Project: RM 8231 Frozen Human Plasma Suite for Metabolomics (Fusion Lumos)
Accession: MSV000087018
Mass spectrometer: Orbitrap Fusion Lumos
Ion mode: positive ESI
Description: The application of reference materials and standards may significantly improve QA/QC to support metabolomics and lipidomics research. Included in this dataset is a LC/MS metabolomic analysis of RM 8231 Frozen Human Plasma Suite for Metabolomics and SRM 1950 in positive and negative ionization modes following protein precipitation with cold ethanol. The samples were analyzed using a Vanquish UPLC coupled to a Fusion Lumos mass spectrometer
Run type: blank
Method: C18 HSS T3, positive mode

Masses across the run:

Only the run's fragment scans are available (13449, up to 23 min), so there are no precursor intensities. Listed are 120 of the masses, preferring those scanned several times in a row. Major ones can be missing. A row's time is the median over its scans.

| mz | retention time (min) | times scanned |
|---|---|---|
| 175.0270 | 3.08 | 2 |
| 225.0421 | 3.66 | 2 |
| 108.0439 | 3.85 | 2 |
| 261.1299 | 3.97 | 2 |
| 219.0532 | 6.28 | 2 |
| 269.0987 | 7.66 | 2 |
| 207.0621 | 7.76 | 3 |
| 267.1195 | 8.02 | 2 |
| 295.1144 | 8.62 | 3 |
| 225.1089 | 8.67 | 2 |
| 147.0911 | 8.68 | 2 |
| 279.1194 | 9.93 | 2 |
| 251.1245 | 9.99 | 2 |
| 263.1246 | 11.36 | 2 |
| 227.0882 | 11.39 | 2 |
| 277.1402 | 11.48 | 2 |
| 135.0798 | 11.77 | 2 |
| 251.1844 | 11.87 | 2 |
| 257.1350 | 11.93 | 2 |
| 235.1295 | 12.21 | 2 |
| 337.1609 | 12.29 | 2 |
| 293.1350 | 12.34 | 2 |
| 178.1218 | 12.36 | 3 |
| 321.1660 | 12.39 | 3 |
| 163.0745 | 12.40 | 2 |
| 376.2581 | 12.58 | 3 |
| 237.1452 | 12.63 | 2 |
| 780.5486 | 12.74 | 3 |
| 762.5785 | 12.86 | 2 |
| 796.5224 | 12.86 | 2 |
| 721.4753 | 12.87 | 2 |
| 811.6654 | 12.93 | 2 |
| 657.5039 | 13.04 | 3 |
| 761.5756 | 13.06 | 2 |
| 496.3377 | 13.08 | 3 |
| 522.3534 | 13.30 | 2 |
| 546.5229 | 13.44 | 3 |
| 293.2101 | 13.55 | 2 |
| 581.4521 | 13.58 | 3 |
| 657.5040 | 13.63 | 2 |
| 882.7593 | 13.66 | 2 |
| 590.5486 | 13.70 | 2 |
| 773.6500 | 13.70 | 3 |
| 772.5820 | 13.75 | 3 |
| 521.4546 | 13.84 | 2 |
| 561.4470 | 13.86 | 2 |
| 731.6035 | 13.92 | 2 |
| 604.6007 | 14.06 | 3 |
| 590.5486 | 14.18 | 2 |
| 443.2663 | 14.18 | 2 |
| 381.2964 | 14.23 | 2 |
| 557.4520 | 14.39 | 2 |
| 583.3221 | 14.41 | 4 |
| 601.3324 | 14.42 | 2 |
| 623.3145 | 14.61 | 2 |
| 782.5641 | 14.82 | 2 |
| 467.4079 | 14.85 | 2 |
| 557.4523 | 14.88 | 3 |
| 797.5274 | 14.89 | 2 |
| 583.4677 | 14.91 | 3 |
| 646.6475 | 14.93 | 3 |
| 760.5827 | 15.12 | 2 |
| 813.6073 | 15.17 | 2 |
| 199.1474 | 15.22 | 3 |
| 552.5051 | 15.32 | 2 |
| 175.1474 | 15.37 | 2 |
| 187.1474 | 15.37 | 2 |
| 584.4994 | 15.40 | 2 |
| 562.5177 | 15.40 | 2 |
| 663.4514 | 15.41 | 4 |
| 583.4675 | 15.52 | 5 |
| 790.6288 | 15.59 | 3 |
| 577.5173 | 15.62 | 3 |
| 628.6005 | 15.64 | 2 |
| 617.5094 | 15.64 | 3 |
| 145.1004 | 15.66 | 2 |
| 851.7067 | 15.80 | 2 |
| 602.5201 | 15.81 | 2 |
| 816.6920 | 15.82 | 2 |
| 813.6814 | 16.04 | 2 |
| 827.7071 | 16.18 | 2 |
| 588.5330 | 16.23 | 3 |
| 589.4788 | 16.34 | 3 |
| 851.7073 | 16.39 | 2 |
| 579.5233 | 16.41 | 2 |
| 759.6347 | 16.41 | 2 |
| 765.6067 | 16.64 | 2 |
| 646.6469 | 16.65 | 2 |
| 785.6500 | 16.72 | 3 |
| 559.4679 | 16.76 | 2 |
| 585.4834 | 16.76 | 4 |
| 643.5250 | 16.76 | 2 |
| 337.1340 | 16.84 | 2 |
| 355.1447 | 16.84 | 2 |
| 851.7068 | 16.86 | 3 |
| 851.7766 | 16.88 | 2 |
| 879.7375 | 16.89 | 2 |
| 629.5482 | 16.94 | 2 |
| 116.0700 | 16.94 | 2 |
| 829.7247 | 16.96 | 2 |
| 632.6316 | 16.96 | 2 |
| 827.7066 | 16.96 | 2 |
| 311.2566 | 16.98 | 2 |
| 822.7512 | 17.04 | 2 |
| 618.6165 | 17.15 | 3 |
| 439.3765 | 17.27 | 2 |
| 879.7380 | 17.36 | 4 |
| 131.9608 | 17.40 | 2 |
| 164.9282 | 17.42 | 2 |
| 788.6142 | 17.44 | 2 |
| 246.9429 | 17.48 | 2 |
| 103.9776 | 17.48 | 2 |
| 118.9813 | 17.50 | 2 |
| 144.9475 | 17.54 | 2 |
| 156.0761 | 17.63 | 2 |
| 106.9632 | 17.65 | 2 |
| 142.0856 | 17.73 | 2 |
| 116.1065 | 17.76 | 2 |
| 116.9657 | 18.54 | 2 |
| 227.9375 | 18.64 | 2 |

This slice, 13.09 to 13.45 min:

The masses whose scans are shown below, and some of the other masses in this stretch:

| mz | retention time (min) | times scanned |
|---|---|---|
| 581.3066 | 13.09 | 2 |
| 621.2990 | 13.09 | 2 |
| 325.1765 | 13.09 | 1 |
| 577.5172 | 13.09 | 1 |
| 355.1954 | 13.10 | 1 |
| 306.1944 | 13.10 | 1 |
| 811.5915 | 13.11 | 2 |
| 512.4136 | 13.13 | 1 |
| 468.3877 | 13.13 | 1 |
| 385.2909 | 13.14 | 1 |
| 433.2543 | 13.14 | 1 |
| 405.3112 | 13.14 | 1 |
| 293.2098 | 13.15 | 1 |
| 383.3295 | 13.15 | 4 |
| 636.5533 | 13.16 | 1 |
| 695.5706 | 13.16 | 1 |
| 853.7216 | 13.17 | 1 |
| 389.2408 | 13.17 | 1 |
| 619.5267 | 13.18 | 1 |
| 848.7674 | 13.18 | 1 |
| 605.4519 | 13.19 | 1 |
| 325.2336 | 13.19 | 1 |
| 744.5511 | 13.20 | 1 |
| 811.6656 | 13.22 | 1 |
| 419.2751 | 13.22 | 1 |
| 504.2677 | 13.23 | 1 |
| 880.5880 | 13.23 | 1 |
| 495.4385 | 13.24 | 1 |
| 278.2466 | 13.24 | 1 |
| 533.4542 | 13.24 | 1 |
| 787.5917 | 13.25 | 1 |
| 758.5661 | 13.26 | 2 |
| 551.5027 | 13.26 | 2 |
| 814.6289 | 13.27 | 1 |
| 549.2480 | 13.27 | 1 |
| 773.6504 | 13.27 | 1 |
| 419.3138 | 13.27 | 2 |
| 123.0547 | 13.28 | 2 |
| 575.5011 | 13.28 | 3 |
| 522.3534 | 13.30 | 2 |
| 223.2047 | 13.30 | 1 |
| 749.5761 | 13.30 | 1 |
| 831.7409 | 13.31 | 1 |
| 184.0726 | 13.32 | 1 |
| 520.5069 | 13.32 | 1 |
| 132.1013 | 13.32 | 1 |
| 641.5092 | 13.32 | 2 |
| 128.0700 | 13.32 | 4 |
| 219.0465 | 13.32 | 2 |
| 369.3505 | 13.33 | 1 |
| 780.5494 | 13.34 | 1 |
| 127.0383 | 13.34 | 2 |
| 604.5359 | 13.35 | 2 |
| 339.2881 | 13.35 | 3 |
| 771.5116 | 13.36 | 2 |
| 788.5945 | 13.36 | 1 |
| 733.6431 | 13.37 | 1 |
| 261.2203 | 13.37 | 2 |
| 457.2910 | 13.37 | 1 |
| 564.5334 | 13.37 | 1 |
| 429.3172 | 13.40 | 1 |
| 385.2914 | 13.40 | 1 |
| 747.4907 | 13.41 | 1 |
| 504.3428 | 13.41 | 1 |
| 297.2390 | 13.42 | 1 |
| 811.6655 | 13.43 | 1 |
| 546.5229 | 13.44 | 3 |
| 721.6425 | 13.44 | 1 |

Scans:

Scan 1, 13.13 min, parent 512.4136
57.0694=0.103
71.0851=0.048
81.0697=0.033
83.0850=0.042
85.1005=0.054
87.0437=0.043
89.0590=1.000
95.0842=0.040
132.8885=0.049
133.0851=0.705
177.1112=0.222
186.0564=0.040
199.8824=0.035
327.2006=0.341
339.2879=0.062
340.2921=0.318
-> C26H58NO8+; most likely C26H54O8 as [M+NH4]+. No structure assigned. Estimated probability 0.93. Class: Organooxygen compounds.
Fragment ions: 57.0694: C4H9+; 71.0851: C5H11+; 83.0850: C6H11+; 85.1005: C6H13+; 87.0437: C4H7O2+; 89.0590: C4H9O2+; 95.0842: C7H11+; 133.0851: C6H13O3+; 177.1112: C8H17O4+

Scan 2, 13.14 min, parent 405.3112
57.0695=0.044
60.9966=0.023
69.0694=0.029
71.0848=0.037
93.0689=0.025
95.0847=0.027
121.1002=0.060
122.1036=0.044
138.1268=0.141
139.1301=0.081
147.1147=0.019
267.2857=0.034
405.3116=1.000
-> Composition C27H42NaO+; not identified further. Another ion of the same compound would help confirm this.

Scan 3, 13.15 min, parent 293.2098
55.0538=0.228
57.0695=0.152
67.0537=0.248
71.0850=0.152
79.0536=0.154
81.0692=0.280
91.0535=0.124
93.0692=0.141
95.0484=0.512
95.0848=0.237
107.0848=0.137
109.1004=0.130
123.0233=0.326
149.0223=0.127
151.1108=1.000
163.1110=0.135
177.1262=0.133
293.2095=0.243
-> Composition C18H29O3+; not identified further. Estimated probability 1.00.
Fragment ions: 55.0538: C4H7+; 57.0695: C4H9+; 67.0537: C5H7+; 71.0850: C5H11+; 79.0536: C6H7+; 81.0692: C6H9+; 91.0535: C7H7+; 93.0692: C7H9+; 95.0484: C6H7O+; 95.0848: C7H11+; 107.0848: C8H11+; 109.1004: C8H13+; 151.1108: C10H15O+; 163.1110: C11H15O+; 177.1262: C12H17O+; 293.2095: C18H29O3+ precursor

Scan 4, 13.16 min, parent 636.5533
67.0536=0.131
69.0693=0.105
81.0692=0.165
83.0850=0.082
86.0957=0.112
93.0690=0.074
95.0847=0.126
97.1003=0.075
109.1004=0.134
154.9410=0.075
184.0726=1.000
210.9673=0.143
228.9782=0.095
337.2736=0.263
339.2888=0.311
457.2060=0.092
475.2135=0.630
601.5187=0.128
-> By mass alone: 109.1004 C8H13+, 97.1003 C7H13+, 95.0847 C7H11+, 93.0690 C7H9+, 86.0957 C5H12N+, 83.0850 C6H11+, 81.0692 C6H9+, 69.0693 C5H9+, 67.0536 C5H7+.

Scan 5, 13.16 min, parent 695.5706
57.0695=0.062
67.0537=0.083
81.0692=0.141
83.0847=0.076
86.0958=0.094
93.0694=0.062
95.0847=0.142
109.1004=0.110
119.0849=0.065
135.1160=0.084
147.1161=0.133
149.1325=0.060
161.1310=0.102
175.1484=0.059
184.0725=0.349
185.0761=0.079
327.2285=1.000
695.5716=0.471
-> By mass alone: 161.1310 C12H17+, 147.1161 C11H15+, 135.1160 C10H15+, 119.0849 C9H11+, 109.1004 C8H13+, 95.0847 C7H11+, 93.0694 C7H9+, 86.0958 C5H12N+, 83.0847 C6H11+, 81.0692 C6H9+, 67.0537 C5H7+, 57.0695 C4H9+.

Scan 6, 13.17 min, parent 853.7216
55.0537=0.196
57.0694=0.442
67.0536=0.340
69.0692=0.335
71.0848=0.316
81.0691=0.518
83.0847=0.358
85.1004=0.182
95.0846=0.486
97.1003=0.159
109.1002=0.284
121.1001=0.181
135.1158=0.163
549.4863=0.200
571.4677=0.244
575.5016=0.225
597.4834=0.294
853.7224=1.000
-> C53H98NaO6+; most likely C53H98O6 as [M+Na]+. No structure assigned. Estimated probability 0.91.
Fragment ions: 55.0537: C4H7+; 57.0694: C4H9+; 67.0536: C5H7+; 69.0692: C5H9+; 71.0848: C5H11+; 81.0691: C6H9+; 83.0847: C6H11+; 85.1004: C6H13+; 95.0846: C7H11+; 97.1003: C7H13+; 109.1002: C8H13+; 121.1001: C9H13+; 135.1158: C10H15+; 571.4677: C37H63O4+; 853.7224: C53H98NaO6+ precursor

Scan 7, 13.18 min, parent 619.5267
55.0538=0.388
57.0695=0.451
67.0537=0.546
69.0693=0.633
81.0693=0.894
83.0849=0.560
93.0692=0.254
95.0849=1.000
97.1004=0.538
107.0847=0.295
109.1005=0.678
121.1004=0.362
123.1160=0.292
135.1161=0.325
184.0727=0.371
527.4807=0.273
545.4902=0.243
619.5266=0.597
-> Ion C39H71O5+; neutral C39H70O5, RDBE 5; structure open.
Fragment ions: 55.0538: C4H7+; 57.0695: C4H9+; 67.0537: C5H7+; 69.0693: C5H9+; 81.0693: C6H9+; 83.0849: C6H11+; 93.0692: C7H9+; 95.0849: C7H11+; 97.1004: C7H13+; 107.0847: C8H11+; 109.1005: C8H13+; 121.1004: C9H13+; 123.1160: C9H15+; 135.1161: C10H15+; 545.4902: C36H65O3+ loss of C3H6O2; 619.5266: C39H71O5+ precursor

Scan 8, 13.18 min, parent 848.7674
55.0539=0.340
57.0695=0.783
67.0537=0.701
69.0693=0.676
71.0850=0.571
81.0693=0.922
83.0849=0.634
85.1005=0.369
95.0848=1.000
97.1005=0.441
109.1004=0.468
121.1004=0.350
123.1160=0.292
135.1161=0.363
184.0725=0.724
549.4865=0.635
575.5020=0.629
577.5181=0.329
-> The ion is best explained as C53H102NO6+.
Fragment ions: 55.0539: C4H7+; 57.0695: C4H9+; 67.0537: C5H7+; 69.0693: C5H9+; 71.0850: C5H11+; 81.0693: C6H9+; 83.0849: C6H11+; 85.1005: C6H13+; 95.0848: C7H11+; 97.1005: C7H13+; 109.1004: C8H13+; 121.1004: C9H13+; 123.1160: C9H15+; 135.1161: C10H15+

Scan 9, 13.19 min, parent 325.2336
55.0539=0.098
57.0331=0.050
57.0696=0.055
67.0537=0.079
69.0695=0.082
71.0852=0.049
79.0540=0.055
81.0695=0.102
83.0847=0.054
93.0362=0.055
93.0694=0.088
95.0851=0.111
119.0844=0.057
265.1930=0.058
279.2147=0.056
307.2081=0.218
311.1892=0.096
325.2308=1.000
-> By mass alone: 119.0844 C9H11+, 95.0851 C7H11+, 93.0694 C7H9+, 83.0847 C6H11+, 81.0695 C6H9+, 79.0540 C6H7+, 71.0852 C5H11+, 69.0695 C5H9+, 67.0537 C5H7+, 57.0696 C4H9+, 57.0331 C3H5O+, 55.0539 C4H7+.

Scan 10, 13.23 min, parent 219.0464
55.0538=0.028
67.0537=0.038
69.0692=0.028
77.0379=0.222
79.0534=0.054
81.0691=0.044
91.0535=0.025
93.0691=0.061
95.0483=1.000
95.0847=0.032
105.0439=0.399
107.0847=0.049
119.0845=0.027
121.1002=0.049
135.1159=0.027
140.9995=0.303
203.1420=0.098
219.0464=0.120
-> C12H10O2S, seen as [M+H]+; assigned to Diphenylsulfone, O=S(=O)(c1ccccc1)c1ccccc1. Estimated probability 0.94. Class: Benzene and substituted derivatives.
Fragment ions: 77.0379: C6H5+ phenyl; 79.0534: C6H7+ (*c1ccccc1); 95.0483: C6H7O+; 140.9995: C6H5O2S+ (*S(=O)(=O)c1ccccc1); 219.0464: C12H11O2S+ precursor
Ranked candidates for C12H10O2S [M+H]+: Diphenylsulfone, O=S(=O)(c1ccccc1)c1ccccc1 (0.94); not listed (0.06)

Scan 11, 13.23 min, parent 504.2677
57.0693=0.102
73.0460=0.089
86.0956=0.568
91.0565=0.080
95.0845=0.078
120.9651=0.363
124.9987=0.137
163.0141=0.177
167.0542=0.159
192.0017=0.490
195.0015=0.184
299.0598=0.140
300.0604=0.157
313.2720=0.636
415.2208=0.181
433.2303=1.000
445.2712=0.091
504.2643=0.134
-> C22H44NNaO8P+; most likely C22H44NO8P as [M+Na]+. No structure assigned. Estimated probability 0.79. Class: Glycerophospholipids.
Fragment ions: 57.0693: C4H9+; 86.0956: C5H12N+; 95.0845: C7H11+; 192.0017: C3H8NNaO5P+; 195.0015: C3H9NaO6P+; 313.2720: C19H37O3+; 415.2208: C21H36O6P+; 504.2643: C22H44NNaO8P+ precursor

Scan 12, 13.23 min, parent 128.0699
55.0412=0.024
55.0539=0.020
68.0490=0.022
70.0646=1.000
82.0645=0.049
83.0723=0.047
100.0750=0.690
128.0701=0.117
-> Composition C6H10NO2+; not identified further. Estimated probability 0.99.
Fragment ions: 70.0646: C4H8N+ loss of C2H2O2; 82.0645: C5H8N+ loss of CH2O2; 100.0750: C5H10NO+ loss of CO; 128.0701: C6H10NO2+ precursor
Ranked candidates for C6H9NO2 [M+H]+: 5,6,7,7a-tetrahydro-3H-pyrrolo[1,2-c][1,3]oxazol-1-one, O=C1OCN2CCCC12 (0.21); not listed (0.79)

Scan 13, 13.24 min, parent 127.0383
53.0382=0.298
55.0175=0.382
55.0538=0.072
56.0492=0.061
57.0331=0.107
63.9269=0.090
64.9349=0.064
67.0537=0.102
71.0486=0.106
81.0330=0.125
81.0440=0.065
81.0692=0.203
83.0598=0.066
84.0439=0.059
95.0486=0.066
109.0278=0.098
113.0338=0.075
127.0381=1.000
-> Composition C6H7O3+; not identified further. Possibly formed in the source. Estimated probability 0.99.
Fragment ions: 53.0382: C4H5+ loss of C2H2O3; 55.0175: C3H3O+ loss of C3H4O2; 55.0538: C4H7+ loss of C2O3; 57.0331: C3H5O+ loss of C3H2O2; 71.0486: C4H7O+ loss of C2O2; 81.0330: C5H5O+ loss of CH2O2; 109.0278: C6H5O2+ loss of H2O; 127.0381: C6H7O3+ precursor

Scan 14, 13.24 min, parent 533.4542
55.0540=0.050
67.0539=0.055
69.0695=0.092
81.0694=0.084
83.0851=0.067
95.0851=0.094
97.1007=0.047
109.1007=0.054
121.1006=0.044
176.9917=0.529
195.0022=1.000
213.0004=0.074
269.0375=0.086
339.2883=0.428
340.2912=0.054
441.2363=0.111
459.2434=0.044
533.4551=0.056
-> Best ion formula, uncertain: C34H61O4+. Much of the strong signal is not assigned to this ion.

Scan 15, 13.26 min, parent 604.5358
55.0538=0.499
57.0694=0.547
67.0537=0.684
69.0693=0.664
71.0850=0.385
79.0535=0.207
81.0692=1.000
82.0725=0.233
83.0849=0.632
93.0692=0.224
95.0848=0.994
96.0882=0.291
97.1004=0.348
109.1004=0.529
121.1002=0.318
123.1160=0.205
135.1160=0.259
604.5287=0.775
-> By mass alone: 135.1160 C10H15+, 123.1160 C9H15+, 121.1002 C9H13+, 109.1004 C8H13+, 97.1004 C7H13+, 95.0848 C7H11+, 93.0692 C7H9+, 83.0849 C6H11+, 81.0692 C6H9+, 79.0535 C6H7+, 71.0850 C5H11+, 69.0693 C5H9+, 67.0537 C5H7+, 57.0694 C4H9+, 55.0538 C4H7+.

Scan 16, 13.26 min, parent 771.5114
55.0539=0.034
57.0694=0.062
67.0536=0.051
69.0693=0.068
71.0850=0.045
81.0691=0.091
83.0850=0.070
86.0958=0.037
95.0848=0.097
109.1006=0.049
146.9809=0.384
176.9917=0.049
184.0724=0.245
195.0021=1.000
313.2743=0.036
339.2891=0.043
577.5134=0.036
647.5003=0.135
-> C40H77NaO10P+; most likely C40H77O10P as [M+Na]+. No structure assigned. Estimated probability 0.90. Class: Glycerophospholipids.
Fragment ions: 57.0694: C4H9+; 67.0536: C5H7+; 69.0693: C5H9+; 71.0850: C5H11+; 81.0691: C6H9+; 83.0850: C6H11+; 95.0848: C7H11+; 109.1006: C8H13+; 146.9809: C2H5NaO4P+; 176.9917: C3H7NaO5P+; 195.0021: C3H9NaO6P+

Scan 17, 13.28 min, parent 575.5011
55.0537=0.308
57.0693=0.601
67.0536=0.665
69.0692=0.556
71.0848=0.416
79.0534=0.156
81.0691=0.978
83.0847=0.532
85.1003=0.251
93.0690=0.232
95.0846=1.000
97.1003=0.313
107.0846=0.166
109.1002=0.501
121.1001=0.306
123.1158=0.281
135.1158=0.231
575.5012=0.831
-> C37H67O4+; most likely C37H68O5 as [M+H-H2O]+. No structure assigned. Estimated probability 0.95. Class: Glycerolipids.
Fragment ions: 55.0537: C4H7+; 57.0693: C4H9+; 67.0536: C5H7+; 69.0692: C5H9+; 71.0848: C5H11+; 79.0534: C6H7+; 81.0691: C6H9+; 83.0847: C6H11+; 85.1003: C6H13+; 93.0690: C7H9+; 95.0846: C7H11+; 97.1003: C7H13+; 107.0846: C8H11+; 109.1002: C8H13+; 121.1001: C9H13+; 123.1158: C9H15+; 135.1158: C10H15+; 575.5012: C37H67O4+ precursor

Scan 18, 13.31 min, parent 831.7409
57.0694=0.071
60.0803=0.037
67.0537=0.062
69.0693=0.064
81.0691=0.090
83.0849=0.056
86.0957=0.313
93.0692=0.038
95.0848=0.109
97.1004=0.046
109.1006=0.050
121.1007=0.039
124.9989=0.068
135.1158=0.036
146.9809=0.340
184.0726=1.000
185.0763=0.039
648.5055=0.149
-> By mass alone: 95.0848 C7H11+, 86.0957 C5H12N+, 83.0849 C6H11+, 81.0691 C6H9+, 69.0693 C5H9+, 67.0537 C5H7+, 57.0694 C4H9+.

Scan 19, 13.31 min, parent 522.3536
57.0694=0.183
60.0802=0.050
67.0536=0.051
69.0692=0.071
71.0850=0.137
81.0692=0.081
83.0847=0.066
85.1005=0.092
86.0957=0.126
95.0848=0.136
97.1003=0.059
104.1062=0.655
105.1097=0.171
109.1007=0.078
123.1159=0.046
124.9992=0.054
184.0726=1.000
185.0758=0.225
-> [M+H]+ of LPC 18:1, C26H52NO7P (rule-based lipid annotation).
Fragment ions: 57.0694: C4H9+; 60.0802: C3H10N+; 67.0536: C5H7+; 69.0692: C5H9+; 71.0850: C5H11+; 81.0692: C6H9+; 83.0847: C6H11+; 85.1005: C6H13+; 86.0957: C5H12N+; 95.0848: C7H11+; 97.1003: C7H13+; 104.1062: C5H14NO+; 109.1007: C8H13+; 123.1159: C9H15+; 124.9992: C2H6O4P+; 184.0726: C5H15NO4P+

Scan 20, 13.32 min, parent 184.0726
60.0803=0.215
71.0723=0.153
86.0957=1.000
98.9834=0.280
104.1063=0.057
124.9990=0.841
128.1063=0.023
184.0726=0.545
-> Composition C5H15NO4P+; not identified further. Possibly formed in the source. Estimated probability 1.00.
Fragment ions: 60.0803: C3H10N+; 86.0957: C5H12N+ loss of H3PO4; 98.9834: H4O4P+ loss of C5H11N; 104.1063: C5H14NO+ loss of HPO3; 124.9990: C2H6O4P+ loss of C3H9N; 184.0726: C5H15NO4P+ precursor

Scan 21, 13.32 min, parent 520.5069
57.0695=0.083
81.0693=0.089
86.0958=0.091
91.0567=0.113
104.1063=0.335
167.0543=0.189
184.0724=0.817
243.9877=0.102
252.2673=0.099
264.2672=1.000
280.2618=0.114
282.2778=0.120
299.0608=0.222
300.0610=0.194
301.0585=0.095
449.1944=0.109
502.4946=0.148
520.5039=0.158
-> The fragments point to ceramide: Cer 18:1;O2/16:0, C34H67NO3, [M+H-H2O]+.
Fragment ions: 57.0695: C4H9+; 81.0693: C6H9+; 252.2673: C17H34N+; 264.2672: C18H34N+; 280.2618: C18H34NO+; 282.2778: C18H36NO+; 502.4946: C34H64NO+ loss of H2O; 520.5039: C34H66NO2+ precursor

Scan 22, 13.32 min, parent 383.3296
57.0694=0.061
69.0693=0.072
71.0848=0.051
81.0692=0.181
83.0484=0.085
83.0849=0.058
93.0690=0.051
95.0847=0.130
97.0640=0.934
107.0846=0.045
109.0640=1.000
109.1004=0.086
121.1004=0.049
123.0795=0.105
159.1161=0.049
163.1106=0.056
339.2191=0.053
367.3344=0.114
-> Composition C27H43O+; not identified further. Estimated probability 1.00.
Fragment ions: 57.0694: C4H9+; 69.0693: C5H9+; 71.0848: C5H11+; 81.0692: C6H9+; 83.0484: C5H7O+; 83.0849: C6H11+; 93.0690: C7H9+; 95.0847: C7H11+; 97.0640: C6H9O+; 107.0846: C8H11+; 109.0640: C7H9O+; 109.1004: C8H13+; 121.1004: C9H13+; 123.0795: C8H11O+; 159.1161: C12H15+; 163.1106: C11H15O+

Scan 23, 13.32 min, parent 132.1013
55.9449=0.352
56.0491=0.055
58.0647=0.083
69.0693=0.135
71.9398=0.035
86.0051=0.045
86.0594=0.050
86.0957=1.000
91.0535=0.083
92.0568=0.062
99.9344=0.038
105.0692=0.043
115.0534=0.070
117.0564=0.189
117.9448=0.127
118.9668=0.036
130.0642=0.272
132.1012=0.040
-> C6H14NO2+; most likely C6H13NO2 as [M+H]+. No structure assigned. Estimated probability 0.99. Class: Carboxylic acids and derivatives.
Fragment ions: 56.0491: C3H6N+ loss of C3H8O2; 58.0647: C3H8N+ loss of C3H6O2; 69.0693: C5H9+ loss of CH5NO2; 86.0594: C4H8NO+ loss of C2H6O; 86.0957: C5H12N+ loss of CH2O2; 132.1012: C6H14NO2+ precursor
Ranked candidates for C6H13NO2 [M+H]+: Isoleucine, CCC(C)C(N)C(=O)O (0.21); Leucine, CC(C)CC(N)C(=O)O (0.10); Norleucine, CCCCC(N)C(=O)O (0.09); not listed (0.60)

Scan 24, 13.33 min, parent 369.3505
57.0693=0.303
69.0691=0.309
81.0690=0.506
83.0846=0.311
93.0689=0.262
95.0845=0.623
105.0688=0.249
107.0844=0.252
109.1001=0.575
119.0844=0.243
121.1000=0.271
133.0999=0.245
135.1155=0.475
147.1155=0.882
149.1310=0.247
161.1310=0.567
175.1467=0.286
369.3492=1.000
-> Composition C27H45+; not identified further. Estimated probability 1.00. Class: Steroids and steroid derivatives.
Fragment ions: 57.0693: C4H9+; 69.0691: C5H9+; 81.0690: C6H9+; 83.0846: C6H11+; 93.0689: C7H9+; 95.0845: C7H11+; 105.0688: C8H9+; 107.0844: C8H11+; 109.1001: C8H13+; 119.0844: C9H11+; 121.1000: C9H13+; 133.0999: C10H13+; 135.1155: C10H15+; 147.1155: C11H15+; 149.1310: C11H17+; 161.1310: C12H17+; 175.1467: C13H19+; 369.3492: C27H45+ precursor

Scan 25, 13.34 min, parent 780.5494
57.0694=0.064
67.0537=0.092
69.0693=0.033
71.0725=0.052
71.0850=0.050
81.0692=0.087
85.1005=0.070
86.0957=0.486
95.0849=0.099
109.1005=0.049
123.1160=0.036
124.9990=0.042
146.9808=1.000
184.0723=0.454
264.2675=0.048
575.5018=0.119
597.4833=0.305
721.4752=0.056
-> C42H80NNaO8P+; most likely C42H80NO8P as [M+Na]+. No structure assigned. Estimated probability 0.96. Class: Glycerophospholipids.
Fragment ions: 57.0694: C4H9+; 67.0537: C5H7+; 71.0850: C5H11+; 81.0692: C6H9+; 85.1005: C6H13+; 86.0957: C5H12N+; 95.0849: C7H11+; 109.1005: C8H13+; 146.9808: C2H5NaO4P+; 264.2675: C18H34N+; 575.5018: C40H65NO+•; 597.4833: C39H65O4+; 721.4752: C39H71NaO8P+ loss of C3H9N

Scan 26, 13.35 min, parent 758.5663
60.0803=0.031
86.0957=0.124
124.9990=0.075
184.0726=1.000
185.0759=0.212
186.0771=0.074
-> Elutes with scan 25, and the two masses fit one molecule, C42H80NO8P, as [M+Na]+ there and [M+H]+ here. Lipid: PC 34:2 (C42H80NO8P, [M+H]+).
Fragment ions: 86.0957: C5H12N+; 124.9990: C2H6O4P+; 184.0726: C5H15NO4P+

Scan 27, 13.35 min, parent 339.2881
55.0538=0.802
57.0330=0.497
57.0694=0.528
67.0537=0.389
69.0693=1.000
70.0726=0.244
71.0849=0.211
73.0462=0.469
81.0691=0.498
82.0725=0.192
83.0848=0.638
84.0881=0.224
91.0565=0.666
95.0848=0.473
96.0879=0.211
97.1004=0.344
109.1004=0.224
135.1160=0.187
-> C21H39O3+; most likely C21H40O4 as [M+H-H2O]+. No structure assigned. Estimated probability 0.95. Class: Glycerolipids.
Fragment ions: 55.0538: C4H7+; 57.0330: C3H5O+; 57.0694: C4H9+; 67.0537: C5H7+; 69.0693: C5H9+; 71.0849: C5H11+; 81.0691: C6H9+; 83.0848: C6H11+; 95.0848: C7H11+; 97.1004: C7H13+; 109.1004: C8H13+; 135.1160: C10H15+

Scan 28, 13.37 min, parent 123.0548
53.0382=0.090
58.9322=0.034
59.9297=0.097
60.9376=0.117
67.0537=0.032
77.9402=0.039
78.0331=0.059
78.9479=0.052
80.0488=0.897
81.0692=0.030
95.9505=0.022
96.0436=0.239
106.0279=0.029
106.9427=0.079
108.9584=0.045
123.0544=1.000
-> C6H6N2O, seen as [M+H]+; assigned to Nicotinamide, NC(=O)c1cccnc1. Estimated probability 0.97.
Fragment ions: 53.0382: C4H5+ loss of C2H2N2O; 78.0331: C5H4N+ loss of CH3NO; 80.0488: C5H6N+ loss of HNCO; 96.0436: C5H6NO+ loss of HCN; 123.0544: C6H7N2O+ precursor
Ranked candidates for C6H6N2O [M+H]+: Nicotinamide, NC(=O)c1cccnc1 (0.97); not listed (0.03)

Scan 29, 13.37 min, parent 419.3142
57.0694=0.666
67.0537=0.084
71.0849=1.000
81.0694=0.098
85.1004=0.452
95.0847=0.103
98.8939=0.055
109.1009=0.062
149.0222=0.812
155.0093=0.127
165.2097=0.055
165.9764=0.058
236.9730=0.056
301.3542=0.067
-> Formula only (level 4): ion C26H43O4+; adduct uncertain.
Fragment ions: 57.0694: C4H9+; 67.0537: C5H7+; 71.0849: C5H11+; 81.0694: C6H9+; 85.1004: C6H13+; 95.0847: C7H11+; 109.1009: C8H13+; 149.0222: C8H5O3+

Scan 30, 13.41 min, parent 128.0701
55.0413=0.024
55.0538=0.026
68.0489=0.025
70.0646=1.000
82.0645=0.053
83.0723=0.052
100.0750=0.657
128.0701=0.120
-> Composition C6H10NO2+; not identified further. Estimated probability 0.99.
Fragment ions: 70.0646: C4H8N+ loss of C2H2O2; 82.0645: C5H8N+ loss of CH2O2; 100.0750: C5H10NO+ loss of CO; 128.0701: C6H10NO2+ precursor
Ranked candidates for C6H9NO2 [M+H]+: 5,6,7,7a-tetrahydro-3H-pyrrolo[1,2-c][1,3]oxazol-1-one, O=C1OCN2CCCC12 (0.21); not listed (0.79)

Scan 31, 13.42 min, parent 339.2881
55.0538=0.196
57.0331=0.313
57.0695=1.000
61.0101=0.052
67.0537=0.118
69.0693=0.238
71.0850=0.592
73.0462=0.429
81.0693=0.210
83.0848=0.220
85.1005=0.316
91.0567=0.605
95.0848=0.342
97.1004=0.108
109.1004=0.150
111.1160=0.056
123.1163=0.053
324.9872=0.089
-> Composition C21H39O3+; not identified further. Estimated probability 1.00.
Fragment ions: 55.0538: C4H7+; 57.0331: C3H5O+; 57.0695: C4H9+; 67.0537: C5H7+; 69.0693: C5H9+; 71.0850: C5H11+; 81.0693: C6H9+; 83.0848: C6H11+; 85.1005: C6H13+; 95.0848: C7H11+; 97.1004: C7H13+; 109.1004: C8H13+; 111.1160: C8H15+; 123.1163: C9H15+

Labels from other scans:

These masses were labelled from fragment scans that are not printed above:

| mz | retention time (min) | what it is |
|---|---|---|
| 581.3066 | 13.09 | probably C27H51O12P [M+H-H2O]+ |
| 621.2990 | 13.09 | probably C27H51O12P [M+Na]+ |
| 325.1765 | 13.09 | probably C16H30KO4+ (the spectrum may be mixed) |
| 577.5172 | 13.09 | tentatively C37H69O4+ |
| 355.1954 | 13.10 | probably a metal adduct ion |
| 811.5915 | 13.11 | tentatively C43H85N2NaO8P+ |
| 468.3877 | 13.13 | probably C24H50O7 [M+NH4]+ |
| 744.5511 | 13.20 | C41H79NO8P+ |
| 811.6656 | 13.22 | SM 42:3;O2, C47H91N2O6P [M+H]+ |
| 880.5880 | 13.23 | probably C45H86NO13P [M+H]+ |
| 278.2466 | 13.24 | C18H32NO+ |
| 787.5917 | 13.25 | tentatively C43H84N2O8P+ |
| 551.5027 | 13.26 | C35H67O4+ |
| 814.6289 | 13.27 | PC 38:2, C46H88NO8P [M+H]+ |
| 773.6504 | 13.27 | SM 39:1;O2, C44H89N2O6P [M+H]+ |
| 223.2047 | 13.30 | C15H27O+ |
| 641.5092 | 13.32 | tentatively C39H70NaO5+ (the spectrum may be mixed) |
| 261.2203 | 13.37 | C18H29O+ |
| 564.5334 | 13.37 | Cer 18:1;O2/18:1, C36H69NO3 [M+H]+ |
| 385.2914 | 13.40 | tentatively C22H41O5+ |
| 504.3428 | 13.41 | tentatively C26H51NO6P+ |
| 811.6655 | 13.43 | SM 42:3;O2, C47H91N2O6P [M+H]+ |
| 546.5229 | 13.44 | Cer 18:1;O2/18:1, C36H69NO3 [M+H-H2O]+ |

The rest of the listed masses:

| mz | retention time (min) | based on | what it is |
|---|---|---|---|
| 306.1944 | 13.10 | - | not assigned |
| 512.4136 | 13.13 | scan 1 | probably C26H54O8 [M+NH4]+ |
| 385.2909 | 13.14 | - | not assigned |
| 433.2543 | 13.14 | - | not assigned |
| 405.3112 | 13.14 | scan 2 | probably C27H42NaO+ |
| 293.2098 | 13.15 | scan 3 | C18H29O3+ |
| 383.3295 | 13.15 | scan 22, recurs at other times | C27H43O+ (perhaps background, or a peak's tail) |
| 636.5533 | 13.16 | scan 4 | not assigned |
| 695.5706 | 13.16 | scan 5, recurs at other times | not assigned (perhaps background, or a peak's tail) |
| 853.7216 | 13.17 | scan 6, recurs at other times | probably C53H98O6 [M+Na]+ (perhaps background, or a peak's tail) |
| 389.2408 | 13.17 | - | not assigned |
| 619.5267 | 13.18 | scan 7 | C39H71O5+ |
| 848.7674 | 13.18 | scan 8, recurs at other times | C53H102NO6+ (perhaps background, or a peak's tail) |
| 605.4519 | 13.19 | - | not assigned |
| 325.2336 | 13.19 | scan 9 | not assigned |
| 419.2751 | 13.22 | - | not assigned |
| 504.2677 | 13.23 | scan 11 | probably C22H44NO8P [M+Na]+ |
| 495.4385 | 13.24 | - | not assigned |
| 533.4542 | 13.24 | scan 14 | tentatively C34H61O4+ (the spectrum may be mixed) |
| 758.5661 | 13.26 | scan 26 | PC 34:2, C42H80NO8P [M+H]+ |
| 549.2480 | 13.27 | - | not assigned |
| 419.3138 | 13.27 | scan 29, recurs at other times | C26H43O4+ (perhaps background, or a peak's tail) |
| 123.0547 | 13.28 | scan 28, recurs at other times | Nicotinamide, C6H6N2O [M+H]+ (perhaps background, or a peak's tail) |
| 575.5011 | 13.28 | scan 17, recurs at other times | probably C37H68O5 [M+H-H2O]+ (perhaps background, or a peak's tail) |
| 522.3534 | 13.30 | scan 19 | LPC 18:1, C26H52NO7P [M+H]+ |
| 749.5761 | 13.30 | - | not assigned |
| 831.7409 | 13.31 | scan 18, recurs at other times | not assigned (perhaps background, or a peak's tail) |
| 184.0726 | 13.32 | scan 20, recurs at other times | C5H15NO4P+ (perhaps background, or a peak's tail) |
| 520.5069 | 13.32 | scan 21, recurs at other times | Cer 18:1;O2/16:0, C34H67NO3 [M+H-H2O]+ (perhaps background, or a peak's tail) |
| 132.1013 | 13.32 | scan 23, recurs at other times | probably C6H13NO2 [M+H]+ (perhaps background, or a peak's tail) |
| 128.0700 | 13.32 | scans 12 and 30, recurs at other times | C6H10NO2+ (perhaps background, or a peak's tail) |
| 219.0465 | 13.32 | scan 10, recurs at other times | Diphenylsulfone, C12H10O2S [M+H]+, usually a lab contaminant (perhaps background, or a peak's tail) |
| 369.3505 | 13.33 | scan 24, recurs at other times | C27H45+ (perhaps background, or a peak's tail) |
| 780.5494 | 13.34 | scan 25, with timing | probably [M+Na]+ of the molecule that gives 758.5661 (PC 34:2) |
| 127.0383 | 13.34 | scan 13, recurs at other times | C6H7O3+ (perhaps background, or a peak's tail) |
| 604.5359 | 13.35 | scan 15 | not assigned |
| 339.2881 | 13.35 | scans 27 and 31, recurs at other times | probably C21H40O4 [M+H-H2O]+ (perhaps background, or a peak's tail) |
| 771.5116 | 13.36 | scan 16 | probably C40H77O10P [M+Na]+ |
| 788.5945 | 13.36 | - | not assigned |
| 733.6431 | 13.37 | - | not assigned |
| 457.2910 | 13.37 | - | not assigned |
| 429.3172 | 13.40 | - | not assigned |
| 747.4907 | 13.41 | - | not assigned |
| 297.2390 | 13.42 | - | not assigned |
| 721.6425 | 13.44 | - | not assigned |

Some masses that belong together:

- At 13.26 min, 2 masses probably come from one molecule, PC 34:2 (C42H80NO8P): 758.5661 [M+H]+ and 780.5494 [M+Na]+.